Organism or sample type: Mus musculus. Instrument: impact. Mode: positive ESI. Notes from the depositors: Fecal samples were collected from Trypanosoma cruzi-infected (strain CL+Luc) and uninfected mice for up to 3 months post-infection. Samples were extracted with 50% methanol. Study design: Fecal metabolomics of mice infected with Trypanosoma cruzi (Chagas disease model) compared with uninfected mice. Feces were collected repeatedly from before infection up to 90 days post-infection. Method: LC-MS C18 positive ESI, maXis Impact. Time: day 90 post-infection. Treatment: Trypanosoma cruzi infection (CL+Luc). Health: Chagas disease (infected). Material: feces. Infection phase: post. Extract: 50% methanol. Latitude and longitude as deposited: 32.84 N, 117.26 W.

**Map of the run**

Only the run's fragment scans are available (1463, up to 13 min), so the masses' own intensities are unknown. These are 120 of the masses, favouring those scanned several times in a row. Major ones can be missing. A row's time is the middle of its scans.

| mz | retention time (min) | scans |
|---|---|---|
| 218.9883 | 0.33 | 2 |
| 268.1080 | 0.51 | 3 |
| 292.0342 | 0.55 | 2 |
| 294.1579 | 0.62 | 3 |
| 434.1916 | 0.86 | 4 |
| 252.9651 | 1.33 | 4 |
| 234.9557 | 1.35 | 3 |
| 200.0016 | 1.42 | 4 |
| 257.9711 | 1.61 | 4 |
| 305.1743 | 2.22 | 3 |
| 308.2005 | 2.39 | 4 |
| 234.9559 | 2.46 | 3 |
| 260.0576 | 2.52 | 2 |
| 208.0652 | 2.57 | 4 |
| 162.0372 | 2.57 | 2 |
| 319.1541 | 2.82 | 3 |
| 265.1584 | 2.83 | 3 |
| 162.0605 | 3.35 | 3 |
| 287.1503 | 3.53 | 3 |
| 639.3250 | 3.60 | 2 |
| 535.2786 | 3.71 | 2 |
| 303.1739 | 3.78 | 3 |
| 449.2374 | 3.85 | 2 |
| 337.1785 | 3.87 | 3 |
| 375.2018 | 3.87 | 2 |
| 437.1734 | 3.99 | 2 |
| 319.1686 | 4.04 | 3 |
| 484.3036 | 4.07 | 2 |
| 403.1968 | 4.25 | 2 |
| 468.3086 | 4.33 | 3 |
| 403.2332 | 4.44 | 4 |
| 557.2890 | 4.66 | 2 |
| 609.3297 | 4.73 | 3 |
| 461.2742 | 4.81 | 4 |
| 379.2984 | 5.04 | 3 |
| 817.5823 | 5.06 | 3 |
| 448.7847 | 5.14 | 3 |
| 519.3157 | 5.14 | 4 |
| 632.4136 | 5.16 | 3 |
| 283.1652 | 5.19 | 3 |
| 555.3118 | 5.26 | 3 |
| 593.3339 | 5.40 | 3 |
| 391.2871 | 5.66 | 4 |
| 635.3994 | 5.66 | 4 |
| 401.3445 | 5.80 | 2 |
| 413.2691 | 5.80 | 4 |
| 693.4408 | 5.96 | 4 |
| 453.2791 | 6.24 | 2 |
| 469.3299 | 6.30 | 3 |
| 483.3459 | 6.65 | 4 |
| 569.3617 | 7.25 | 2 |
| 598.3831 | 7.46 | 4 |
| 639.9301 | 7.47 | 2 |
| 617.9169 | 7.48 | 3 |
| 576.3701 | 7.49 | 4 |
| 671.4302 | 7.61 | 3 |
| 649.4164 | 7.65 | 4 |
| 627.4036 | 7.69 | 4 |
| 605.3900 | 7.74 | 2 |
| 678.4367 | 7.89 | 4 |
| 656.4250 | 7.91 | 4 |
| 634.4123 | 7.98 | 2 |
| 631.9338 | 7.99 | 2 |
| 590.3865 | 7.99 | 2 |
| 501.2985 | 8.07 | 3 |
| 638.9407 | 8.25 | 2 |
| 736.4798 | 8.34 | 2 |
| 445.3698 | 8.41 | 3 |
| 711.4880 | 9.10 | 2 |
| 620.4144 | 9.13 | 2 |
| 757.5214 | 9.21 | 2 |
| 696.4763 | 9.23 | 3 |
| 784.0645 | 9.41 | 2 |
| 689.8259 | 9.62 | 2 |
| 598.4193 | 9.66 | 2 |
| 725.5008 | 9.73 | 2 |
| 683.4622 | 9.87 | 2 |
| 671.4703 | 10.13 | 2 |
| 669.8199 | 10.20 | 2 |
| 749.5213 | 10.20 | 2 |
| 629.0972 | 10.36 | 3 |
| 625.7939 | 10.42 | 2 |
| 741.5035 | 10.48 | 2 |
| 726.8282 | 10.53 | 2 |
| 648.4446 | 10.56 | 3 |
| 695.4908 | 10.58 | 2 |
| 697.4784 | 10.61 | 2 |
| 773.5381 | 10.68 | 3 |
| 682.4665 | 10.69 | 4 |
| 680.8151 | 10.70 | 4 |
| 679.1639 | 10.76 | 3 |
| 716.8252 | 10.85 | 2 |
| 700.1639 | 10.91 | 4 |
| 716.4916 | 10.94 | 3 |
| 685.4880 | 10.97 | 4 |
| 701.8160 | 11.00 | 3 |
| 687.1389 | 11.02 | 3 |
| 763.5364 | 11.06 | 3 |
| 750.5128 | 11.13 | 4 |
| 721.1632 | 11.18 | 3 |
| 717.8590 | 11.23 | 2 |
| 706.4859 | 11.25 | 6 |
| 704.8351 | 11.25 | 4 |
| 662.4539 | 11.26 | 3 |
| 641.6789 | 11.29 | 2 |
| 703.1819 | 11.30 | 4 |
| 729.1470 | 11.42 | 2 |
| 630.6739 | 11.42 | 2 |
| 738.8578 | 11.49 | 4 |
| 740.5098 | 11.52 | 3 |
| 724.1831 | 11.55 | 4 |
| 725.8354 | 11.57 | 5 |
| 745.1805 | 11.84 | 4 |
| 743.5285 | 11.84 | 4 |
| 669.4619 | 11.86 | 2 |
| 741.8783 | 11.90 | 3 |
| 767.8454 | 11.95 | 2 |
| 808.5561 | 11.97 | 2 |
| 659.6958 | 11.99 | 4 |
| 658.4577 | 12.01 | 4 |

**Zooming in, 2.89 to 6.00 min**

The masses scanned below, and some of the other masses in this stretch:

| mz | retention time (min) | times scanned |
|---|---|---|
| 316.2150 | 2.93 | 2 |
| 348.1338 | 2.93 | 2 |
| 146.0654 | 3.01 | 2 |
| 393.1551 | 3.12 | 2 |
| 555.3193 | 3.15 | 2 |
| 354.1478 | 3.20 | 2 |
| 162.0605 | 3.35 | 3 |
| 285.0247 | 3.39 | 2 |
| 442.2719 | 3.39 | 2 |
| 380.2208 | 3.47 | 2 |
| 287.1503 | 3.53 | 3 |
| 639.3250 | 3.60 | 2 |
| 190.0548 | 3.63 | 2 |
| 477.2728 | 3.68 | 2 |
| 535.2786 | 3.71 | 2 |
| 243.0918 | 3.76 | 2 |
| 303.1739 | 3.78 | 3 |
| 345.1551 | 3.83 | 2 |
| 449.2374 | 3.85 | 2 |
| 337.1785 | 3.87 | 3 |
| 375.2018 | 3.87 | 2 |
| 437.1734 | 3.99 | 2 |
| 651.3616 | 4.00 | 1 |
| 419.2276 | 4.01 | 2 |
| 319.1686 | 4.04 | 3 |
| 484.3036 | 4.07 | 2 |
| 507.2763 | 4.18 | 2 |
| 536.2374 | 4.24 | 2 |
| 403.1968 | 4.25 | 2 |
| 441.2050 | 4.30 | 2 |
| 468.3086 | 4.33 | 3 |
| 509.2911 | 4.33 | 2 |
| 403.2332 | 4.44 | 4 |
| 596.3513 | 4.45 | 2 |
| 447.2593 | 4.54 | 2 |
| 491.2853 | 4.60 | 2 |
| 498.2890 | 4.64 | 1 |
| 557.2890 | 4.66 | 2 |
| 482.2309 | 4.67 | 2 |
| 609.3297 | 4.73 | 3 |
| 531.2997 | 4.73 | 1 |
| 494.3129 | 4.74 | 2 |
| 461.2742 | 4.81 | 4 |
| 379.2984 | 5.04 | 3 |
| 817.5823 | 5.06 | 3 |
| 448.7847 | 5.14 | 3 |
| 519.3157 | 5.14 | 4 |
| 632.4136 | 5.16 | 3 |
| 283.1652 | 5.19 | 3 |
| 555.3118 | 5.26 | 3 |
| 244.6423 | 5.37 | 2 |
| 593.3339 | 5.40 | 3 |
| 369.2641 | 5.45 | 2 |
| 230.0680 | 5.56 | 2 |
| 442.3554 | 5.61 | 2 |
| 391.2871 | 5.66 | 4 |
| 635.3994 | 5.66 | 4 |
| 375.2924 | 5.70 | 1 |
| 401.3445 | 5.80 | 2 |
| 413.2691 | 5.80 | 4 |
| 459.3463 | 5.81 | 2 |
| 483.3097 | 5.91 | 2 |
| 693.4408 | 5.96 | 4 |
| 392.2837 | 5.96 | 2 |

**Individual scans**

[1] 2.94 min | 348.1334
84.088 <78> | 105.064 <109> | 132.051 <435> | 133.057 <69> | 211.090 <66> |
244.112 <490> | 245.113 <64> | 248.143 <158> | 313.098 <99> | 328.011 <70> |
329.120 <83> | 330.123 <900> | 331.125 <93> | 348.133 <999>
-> Ion C18H17F3N3O+; neutral C18H16F3N3O, RDBE 11; structure open.
Peaks:
- 211.090 C13H11N2O+ loss of C5H6F3N
- 244.112 C15H15FNO+ loss of C3H2F2N2
- 313.098 C18H12F3N2+ loss of H2O + NH3
- 330.123 C18H15F3N3+ loss of H2O
- 348.133 precursor

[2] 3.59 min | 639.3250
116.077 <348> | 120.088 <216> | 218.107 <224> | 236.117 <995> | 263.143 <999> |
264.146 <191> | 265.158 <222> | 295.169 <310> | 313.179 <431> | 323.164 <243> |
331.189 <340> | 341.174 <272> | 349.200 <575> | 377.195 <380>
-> C30H47N4O11+; most likely C30H46N4O11 as [M+H]+. No structure assigned. Likely class: Carboxylic acids and derivatives.
Candidates for C30H46N4O11 [M+H]+, with the chance of each:
- 0.09 CC(C)CC(NC(=O)C(NCC(=O)C(O)C(O)C(O)CO)C(C)O)C(=O)NC(Cc1ccccc1)C(=O)N1CCCC1C(=O)O (in silico)
- 0.09 CCC(C)C(NC(=O)C(NCC(=O)C(O)C(O)C(O)CO)C(C)O)C(=O)NC(Cc1ccccc1)C(=O)N1CCCC1C(=O)O (in silico)
- 0.82 not listed
Peaks:
- 265.158 C14H21N2O3+
- 331.189 C15H27N2O6+

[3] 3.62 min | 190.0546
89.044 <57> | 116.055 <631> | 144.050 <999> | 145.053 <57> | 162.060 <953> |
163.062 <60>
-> C7H12NO3S+; most likely C7H11NO3S as [M+H]+. No structure assigned. Likely class: Carboxylic acids and derivatives.
Candidates for C7H11NO3S [M+H]+, with the chance of each:
- 0.10 CC(NC1CCSC1=O)C(=O)O
- 0.10 CC1(C)SCC(C(=O)O)N1C=O
- 0.05 3-[formyl(methyl)amino]thiolane-3-carboxylic acid, CN(C=O)C1(C(=O)O)CCSC1
- 0.04 3-formyl-5,5-dimethyl-1,3-thiazolidine-4-carboxylic acid, CC1(C)SCN(C=O)C1C(=O)O
- 0.04 6,6-dimethyl-5-oxothiomorpholine-3-carboxylic acid, CC1(C)SCC(C(=O)O)NC1=O
- 0.67 not listed
Peaks:
- 144.050 C6H10NOS+ loss of CH2O2
- 162.060 C6H12NO2S+ loss of CO

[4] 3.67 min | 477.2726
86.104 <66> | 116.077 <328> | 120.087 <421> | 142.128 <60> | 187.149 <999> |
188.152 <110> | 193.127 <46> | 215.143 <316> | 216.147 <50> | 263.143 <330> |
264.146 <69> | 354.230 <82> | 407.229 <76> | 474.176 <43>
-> C24H37N4O6+; most likely C24H36N4O6 as [M+H]+. No structure assigned. Likely class: Polypeptides.
Candidates for C24H36N4O6 [M+H]+, with the chance of each:
- 0.13 CCC(C)C(NC(=O)C(N)C(C)O)C(=O)NC(Cc1ccccc1)C(=O)N1CCCC1C(=O)O (in silico)
- 0.08 CC(C)CC(NC(=O)C(N)C(C)O)C(=O)NC(Cc1ccccc1)C(=O)N1CCCC1C(=O)O (in silico)
- 0.79 not listed
Peaks:
- 187.149 C14H19+
- 215.143 C15H19O+
- 354.230 C19H32NO5+ loss of C5H5N3O
- 407.229 C20H31N4O5+ loss of C4H6O

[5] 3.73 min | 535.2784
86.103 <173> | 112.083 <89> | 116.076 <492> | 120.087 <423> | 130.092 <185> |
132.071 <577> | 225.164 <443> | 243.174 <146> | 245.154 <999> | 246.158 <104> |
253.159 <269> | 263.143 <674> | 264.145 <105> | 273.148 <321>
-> C26H39N4O8+; most likely C26H38N4O8 as [M+H]+. No structure assigned. Likely class: Polypeptides.
Peaks:
- 225.164 C17H21+

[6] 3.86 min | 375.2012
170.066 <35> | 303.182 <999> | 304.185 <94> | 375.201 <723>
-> C16H32NaO8+; most likely C16H32O8 as [M+Na]+. No structure assigned. Likely class: Carboxylic acids and derivatives.
Candidates for C16H32O8 [M+Na]+, with the chance of each:
- 0.10 CCCOCCOCCOCCOCCOCCOCCC(=O)O
- 0.08 CC(C)OCCOCCOCCOCCOCCOCCC(=O)O
- 0.82 not listed

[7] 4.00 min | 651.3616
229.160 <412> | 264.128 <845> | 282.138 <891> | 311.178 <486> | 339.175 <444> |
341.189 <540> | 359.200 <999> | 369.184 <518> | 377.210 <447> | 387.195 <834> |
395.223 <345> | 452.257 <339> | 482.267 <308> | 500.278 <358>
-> C32H51N4O10+; most likely C32H50N4O10 as [M+H]+. No structure assigned. Likely class: Carboxylic acids and derivatives.
Candidates for C32H50N4O10 [M+H]+, with the chance of each:
- 0.18 CC(C)CC(NC(=O)C(Cc1ccccc1)NCC(=O)C(O)C(O)C(O)CO)C(=O)NC(CC(C)C)C(=O)N1CCCC1C(=O)O (in silico)
- 0.82 not listed
Peaks:
- 229.160 C16H21O+
- 311.178 C19H23N2O2+
- 359.200 C20H27N2O4+
- 369.184 C21H25N2O4+
- 377.210 C20H29N2O5+
- 387.195 C21H27N2O5+
- 500.278 C27H38N3O6+ loss of C5H13NO4

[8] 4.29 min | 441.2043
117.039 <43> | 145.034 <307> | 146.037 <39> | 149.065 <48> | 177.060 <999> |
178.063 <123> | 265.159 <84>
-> Diferuloyl putrescine, C24H28N2O6, [M+H]+, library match (level 2). SMILES COc1cc(C=CC(=O)NCCCCNC(=O)C=Cc2ccc(O)c(OC)c2)ccc1O. (Benzenoids / Phenols)

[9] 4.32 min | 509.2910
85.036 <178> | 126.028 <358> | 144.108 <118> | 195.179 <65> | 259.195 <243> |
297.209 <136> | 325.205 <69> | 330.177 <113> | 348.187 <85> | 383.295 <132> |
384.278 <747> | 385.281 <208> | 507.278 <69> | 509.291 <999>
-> C23H45N2O8S+; most likely C23H44N2O8S as [M+H]+. No structure assigned. Likely class: Fatty Acyls.
Candidates for C23H44N2O8S [M+H]+, with the chance of each:
- 0.22 C[N+](C)(C)CC(CC(=O)[O-])OC(=O)CCCCCCCCCCCCC(=O)NCCS(=O)(=O)O (in silico)
- 0.78 not listed
Peaks:
- 297.209 C17H29O4+
- 330.177 C16H28NO4S+ loss of C7H17NO4
- 348.187 C16H30NO5S+ loss of C7H15NO3
- 383.295 C21H39N2O4+ loss of C2H6O4S
- 384.278 C21H38NO5+ loss of C2H7NO3S
- 509.291 precursor

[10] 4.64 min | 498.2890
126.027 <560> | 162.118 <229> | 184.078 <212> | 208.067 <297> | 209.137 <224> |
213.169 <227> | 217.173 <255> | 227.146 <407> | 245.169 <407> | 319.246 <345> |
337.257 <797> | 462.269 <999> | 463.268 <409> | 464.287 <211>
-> Ion formula C26H44NO6S+; adduct and structure open. Likely class: Steroids and steroid derivatives.
Peaks:
- 184.078 C12H10NO+
- 209.137 C13H21S+
- 213.169 C13H25S+
- 462.269 C26H40NO4S+ loss of 2 H2O

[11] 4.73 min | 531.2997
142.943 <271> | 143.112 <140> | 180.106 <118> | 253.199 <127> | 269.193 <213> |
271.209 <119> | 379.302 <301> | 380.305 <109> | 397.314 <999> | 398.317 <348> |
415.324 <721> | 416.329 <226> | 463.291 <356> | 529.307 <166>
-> Ion formula C27H47O8S+; adduct and structure open. Likely class: Steroids and steroid derivatives.
Peaks:
- 379.302 C24H43OS+ loss of C3H4O7
- 397.314 C24H45O2S+ loss of C3H2O6
- 415.324 C24H47O3S+ loss of C3O5

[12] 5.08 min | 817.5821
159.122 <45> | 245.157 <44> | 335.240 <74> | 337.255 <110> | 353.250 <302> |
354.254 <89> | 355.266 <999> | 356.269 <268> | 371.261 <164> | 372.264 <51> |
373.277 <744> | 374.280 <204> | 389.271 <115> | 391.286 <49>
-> Ion formula C48H81O10+; adduct and structure open.
Peaks:
- 245.157 C16H21O2+
- 335.240 C24H31O+
- 337.255 C24H33O+
- 353.250 C24H33O2+
- 355.266 C24H35O2+
- 371.261 C24H35O3+
- 373.277 C24H37O3+
- 389.271 C24H37O4+
- 391.286 C24H39O4+

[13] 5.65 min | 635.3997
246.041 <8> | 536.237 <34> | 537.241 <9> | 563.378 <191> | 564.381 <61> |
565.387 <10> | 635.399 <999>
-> Ion formula probably C30H60NaO12+. Another ion of the same compound would help confirm this.

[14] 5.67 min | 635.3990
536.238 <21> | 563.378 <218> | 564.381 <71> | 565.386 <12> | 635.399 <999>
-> Ion formula probably C30H60NaO12+. Another ion of the same compound would help confirm this.

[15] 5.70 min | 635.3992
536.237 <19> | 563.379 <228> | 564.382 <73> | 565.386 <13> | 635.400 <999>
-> Ion formula probably C30H60NaO12+. Another ion of the same compound would help confirm this.

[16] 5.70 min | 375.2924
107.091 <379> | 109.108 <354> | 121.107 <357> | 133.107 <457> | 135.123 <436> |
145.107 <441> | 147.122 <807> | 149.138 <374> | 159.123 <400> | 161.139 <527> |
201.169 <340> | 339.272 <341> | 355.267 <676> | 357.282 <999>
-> Ion formula C24H39O3+; adduct and structure open. Some main peaks are unassigned, so the spectrum may be mixed.

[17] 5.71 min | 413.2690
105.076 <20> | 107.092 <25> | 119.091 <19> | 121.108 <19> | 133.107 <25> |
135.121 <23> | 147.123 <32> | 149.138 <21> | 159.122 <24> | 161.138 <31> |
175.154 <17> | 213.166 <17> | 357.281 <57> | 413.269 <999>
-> Ion formula probably C24H38NaO4+. This scan alone may not settle the call.

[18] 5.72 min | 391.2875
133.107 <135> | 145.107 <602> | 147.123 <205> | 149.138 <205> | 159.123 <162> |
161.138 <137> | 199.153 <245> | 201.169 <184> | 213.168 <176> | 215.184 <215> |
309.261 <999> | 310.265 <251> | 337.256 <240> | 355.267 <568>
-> Ion formula C24H39O4+; adduct and structure open. This scan alone may not settle the call. Some main peaks are unassigned, so the spectrum may be mixed.

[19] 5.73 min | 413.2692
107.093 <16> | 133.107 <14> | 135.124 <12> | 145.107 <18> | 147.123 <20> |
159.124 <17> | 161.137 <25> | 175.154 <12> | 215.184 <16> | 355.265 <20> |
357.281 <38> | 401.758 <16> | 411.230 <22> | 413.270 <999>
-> C24H38NaO4+; most likely C24H38O4 as [M+Na]+. No structure assigned.

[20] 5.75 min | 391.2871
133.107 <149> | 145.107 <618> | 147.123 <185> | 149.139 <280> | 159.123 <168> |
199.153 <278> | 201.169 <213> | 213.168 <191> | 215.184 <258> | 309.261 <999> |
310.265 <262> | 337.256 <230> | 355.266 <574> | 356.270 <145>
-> Ion formula C24H39O4+; adduct and structure open. This scan alone may not settle the call. Some main peaks are unassigned, so the spectrum may be mixed.

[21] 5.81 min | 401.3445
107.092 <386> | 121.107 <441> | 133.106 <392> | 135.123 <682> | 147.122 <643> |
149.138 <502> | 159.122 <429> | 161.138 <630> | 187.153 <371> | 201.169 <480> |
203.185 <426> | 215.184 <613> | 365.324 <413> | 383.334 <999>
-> Ion formula C27H45O2+; adduct and structure open. Some main peaks are unassigned, so the spectrum may be mixed.

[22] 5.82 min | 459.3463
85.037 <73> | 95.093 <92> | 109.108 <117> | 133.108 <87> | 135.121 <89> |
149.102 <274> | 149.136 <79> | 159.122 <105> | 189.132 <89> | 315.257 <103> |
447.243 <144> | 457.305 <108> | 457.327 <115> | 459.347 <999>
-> Ion formula probably C29H47O4+. This scan alone may not settle the call.

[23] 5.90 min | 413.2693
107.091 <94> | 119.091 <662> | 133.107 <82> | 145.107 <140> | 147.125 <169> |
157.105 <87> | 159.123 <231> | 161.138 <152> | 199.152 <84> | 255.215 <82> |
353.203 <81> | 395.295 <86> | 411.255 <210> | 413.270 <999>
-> C24H38NaO4+; most likely C24H38O4 as [M+Na]+. No structure assigned. Some main peaks are unassigned, so the spectrum may be mixed.

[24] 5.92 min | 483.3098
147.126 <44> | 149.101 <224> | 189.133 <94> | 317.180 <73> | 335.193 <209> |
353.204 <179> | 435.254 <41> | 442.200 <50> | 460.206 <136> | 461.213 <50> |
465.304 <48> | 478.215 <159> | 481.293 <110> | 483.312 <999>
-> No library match. Formula: undetermined. Low-mass fragments fit 147.126 C5H15N4O+.

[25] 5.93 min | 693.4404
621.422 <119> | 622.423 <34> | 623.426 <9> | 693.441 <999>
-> C33H66NaO13+; most likely C33H66O13 as [M+Na]+. No structure assigned. Another ion of the same compound would help confirm this.

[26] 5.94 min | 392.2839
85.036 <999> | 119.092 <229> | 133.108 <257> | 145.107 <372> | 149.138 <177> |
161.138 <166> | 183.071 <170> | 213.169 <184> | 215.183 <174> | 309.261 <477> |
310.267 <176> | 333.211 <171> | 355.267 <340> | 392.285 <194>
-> Ion formula probably C23H38NO4+. This scan alone may not settle the call. Some main peaks are unassigned, so the spectrum may be mixed.

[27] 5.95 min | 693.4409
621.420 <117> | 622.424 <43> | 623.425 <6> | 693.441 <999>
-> C33H66NaO13+; most likely C33H66O13 as [M+Na]+. No structure assigned. Another ion of the same compound would help confirm this.

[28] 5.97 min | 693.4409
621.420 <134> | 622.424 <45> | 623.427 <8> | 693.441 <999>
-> C33H66NaO13+; most likely C33H66O13 as [M+Na]+. No structure assigned. Another ion of the same compound would help confirm this.

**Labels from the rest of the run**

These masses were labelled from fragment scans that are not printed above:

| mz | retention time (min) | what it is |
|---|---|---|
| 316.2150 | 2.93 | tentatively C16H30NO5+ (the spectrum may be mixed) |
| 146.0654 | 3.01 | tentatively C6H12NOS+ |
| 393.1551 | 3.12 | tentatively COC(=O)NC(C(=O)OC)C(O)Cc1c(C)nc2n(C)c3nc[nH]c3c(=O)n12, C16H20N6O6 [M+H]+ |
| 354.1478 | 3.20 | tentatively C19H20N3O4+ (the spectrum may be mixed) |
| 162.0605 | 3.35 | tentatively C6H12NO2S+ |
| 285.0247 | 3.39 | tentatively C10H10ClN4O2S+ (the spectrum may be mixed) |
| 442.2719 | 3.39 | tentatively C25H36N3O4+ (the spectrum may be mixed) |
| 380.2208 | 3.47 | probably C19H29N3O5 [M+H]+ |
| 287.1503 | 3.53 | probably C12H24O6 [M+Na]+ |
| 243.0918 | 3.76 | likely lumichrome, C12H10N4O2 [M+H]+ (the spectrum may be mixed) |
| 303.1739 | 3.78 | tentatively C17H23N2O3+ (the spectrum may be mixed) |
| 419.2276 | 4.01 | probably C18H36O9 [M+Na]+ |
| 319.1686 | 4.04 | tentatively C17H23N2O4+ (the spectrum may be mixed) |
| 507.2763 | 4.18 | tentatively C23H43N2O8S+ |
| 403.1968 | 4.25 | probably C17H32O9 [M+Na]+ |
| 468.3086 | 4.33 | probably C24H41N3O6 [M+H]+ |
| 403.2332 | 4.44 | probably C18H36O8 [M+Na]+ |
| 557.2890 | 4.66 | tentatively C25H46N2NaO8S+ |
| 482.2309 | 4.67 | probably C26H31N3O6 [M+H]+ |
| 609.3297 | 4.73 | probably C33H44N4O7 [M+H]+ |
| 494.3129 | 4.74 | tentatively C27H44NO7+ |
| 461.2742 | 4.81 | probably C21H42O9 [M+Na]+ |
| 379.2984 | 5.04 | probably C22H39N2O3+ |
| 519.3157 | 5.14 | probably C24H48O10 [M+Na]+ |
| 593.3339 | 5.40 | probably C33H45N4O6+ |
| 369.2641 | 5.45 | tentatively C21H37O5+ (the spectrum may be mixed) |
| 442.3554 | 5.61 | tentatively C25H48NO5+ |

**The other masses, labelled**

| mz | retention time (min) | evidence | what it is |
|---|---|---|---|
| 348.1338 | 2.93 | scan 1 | C18H17F3N3O+ |
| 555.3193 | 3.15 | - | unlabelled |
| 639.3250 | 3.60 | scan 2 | probably C30H46N4O11 [M+H]+ |
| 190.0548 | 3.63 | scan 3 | probably C7H11NO3S [M+H]+ |
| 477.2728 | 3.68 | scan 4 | probably C24H36N4O6 [M+H]+ |
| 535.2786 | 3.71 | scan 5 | probably C26H38N4O8 [M+H]+ |
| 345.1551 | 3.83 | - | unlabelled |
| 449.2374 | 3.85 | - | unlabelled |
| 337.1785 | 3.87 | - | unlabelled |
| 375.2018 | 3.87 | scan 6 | probably C16H32O8 [M+Na]+ |
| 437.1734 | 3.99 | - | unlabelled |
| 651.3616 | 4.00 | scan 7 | probably C32H50N4O10 [M+H]+ |
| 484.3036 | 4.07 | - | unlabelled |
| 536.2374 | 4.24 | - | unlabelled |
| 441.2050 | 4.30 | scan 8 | putatively Diferuloyl putrescine, C24H28N2O6 [M+H]+ |
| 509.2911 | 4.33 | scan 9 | probably C23H44N2O8S [M+H]+ |
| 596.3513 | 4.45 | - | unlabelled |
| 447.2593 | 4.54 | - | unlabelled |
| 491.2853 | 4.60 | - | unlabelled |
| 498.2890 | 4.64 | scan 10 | C26H44NO6S+ |
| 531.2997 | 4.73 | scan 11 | C27H47O8S+ |
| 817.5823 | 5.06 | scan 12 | C48H81O10+ |
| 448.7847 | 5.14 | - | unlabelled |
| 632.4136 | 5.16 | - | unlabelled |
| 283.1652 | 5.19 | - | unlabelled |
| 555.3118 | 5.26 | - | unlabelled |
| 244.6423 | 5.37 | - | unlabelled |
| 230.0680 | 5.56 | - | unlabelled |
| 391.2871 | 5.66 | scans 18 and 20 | probably C24H39O4+ (the spectrum may be mixed) |
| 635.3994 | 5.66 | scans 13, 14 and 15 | tentatively C30H60NaO12+ |
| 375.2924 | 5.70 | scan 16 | probably C24H39O3+ (the spectrum may be mixed) |
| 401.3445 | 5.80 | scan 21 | probably C27H45O2+ (the spectrum may be mixed) |
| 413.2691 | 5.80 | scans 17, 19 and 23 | probably C24H38O4 [M+Na]+ |
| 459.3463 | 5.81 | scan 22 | tentatively C29H47O4+ |
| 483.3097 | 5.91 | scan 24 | unlabelled |
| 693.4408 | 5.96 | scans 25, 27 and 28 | probably C33H66O13 [M+Na]+ |
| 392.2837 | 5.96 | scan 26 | tentatively C23H38NO4+ (the spectrum may be mixed) |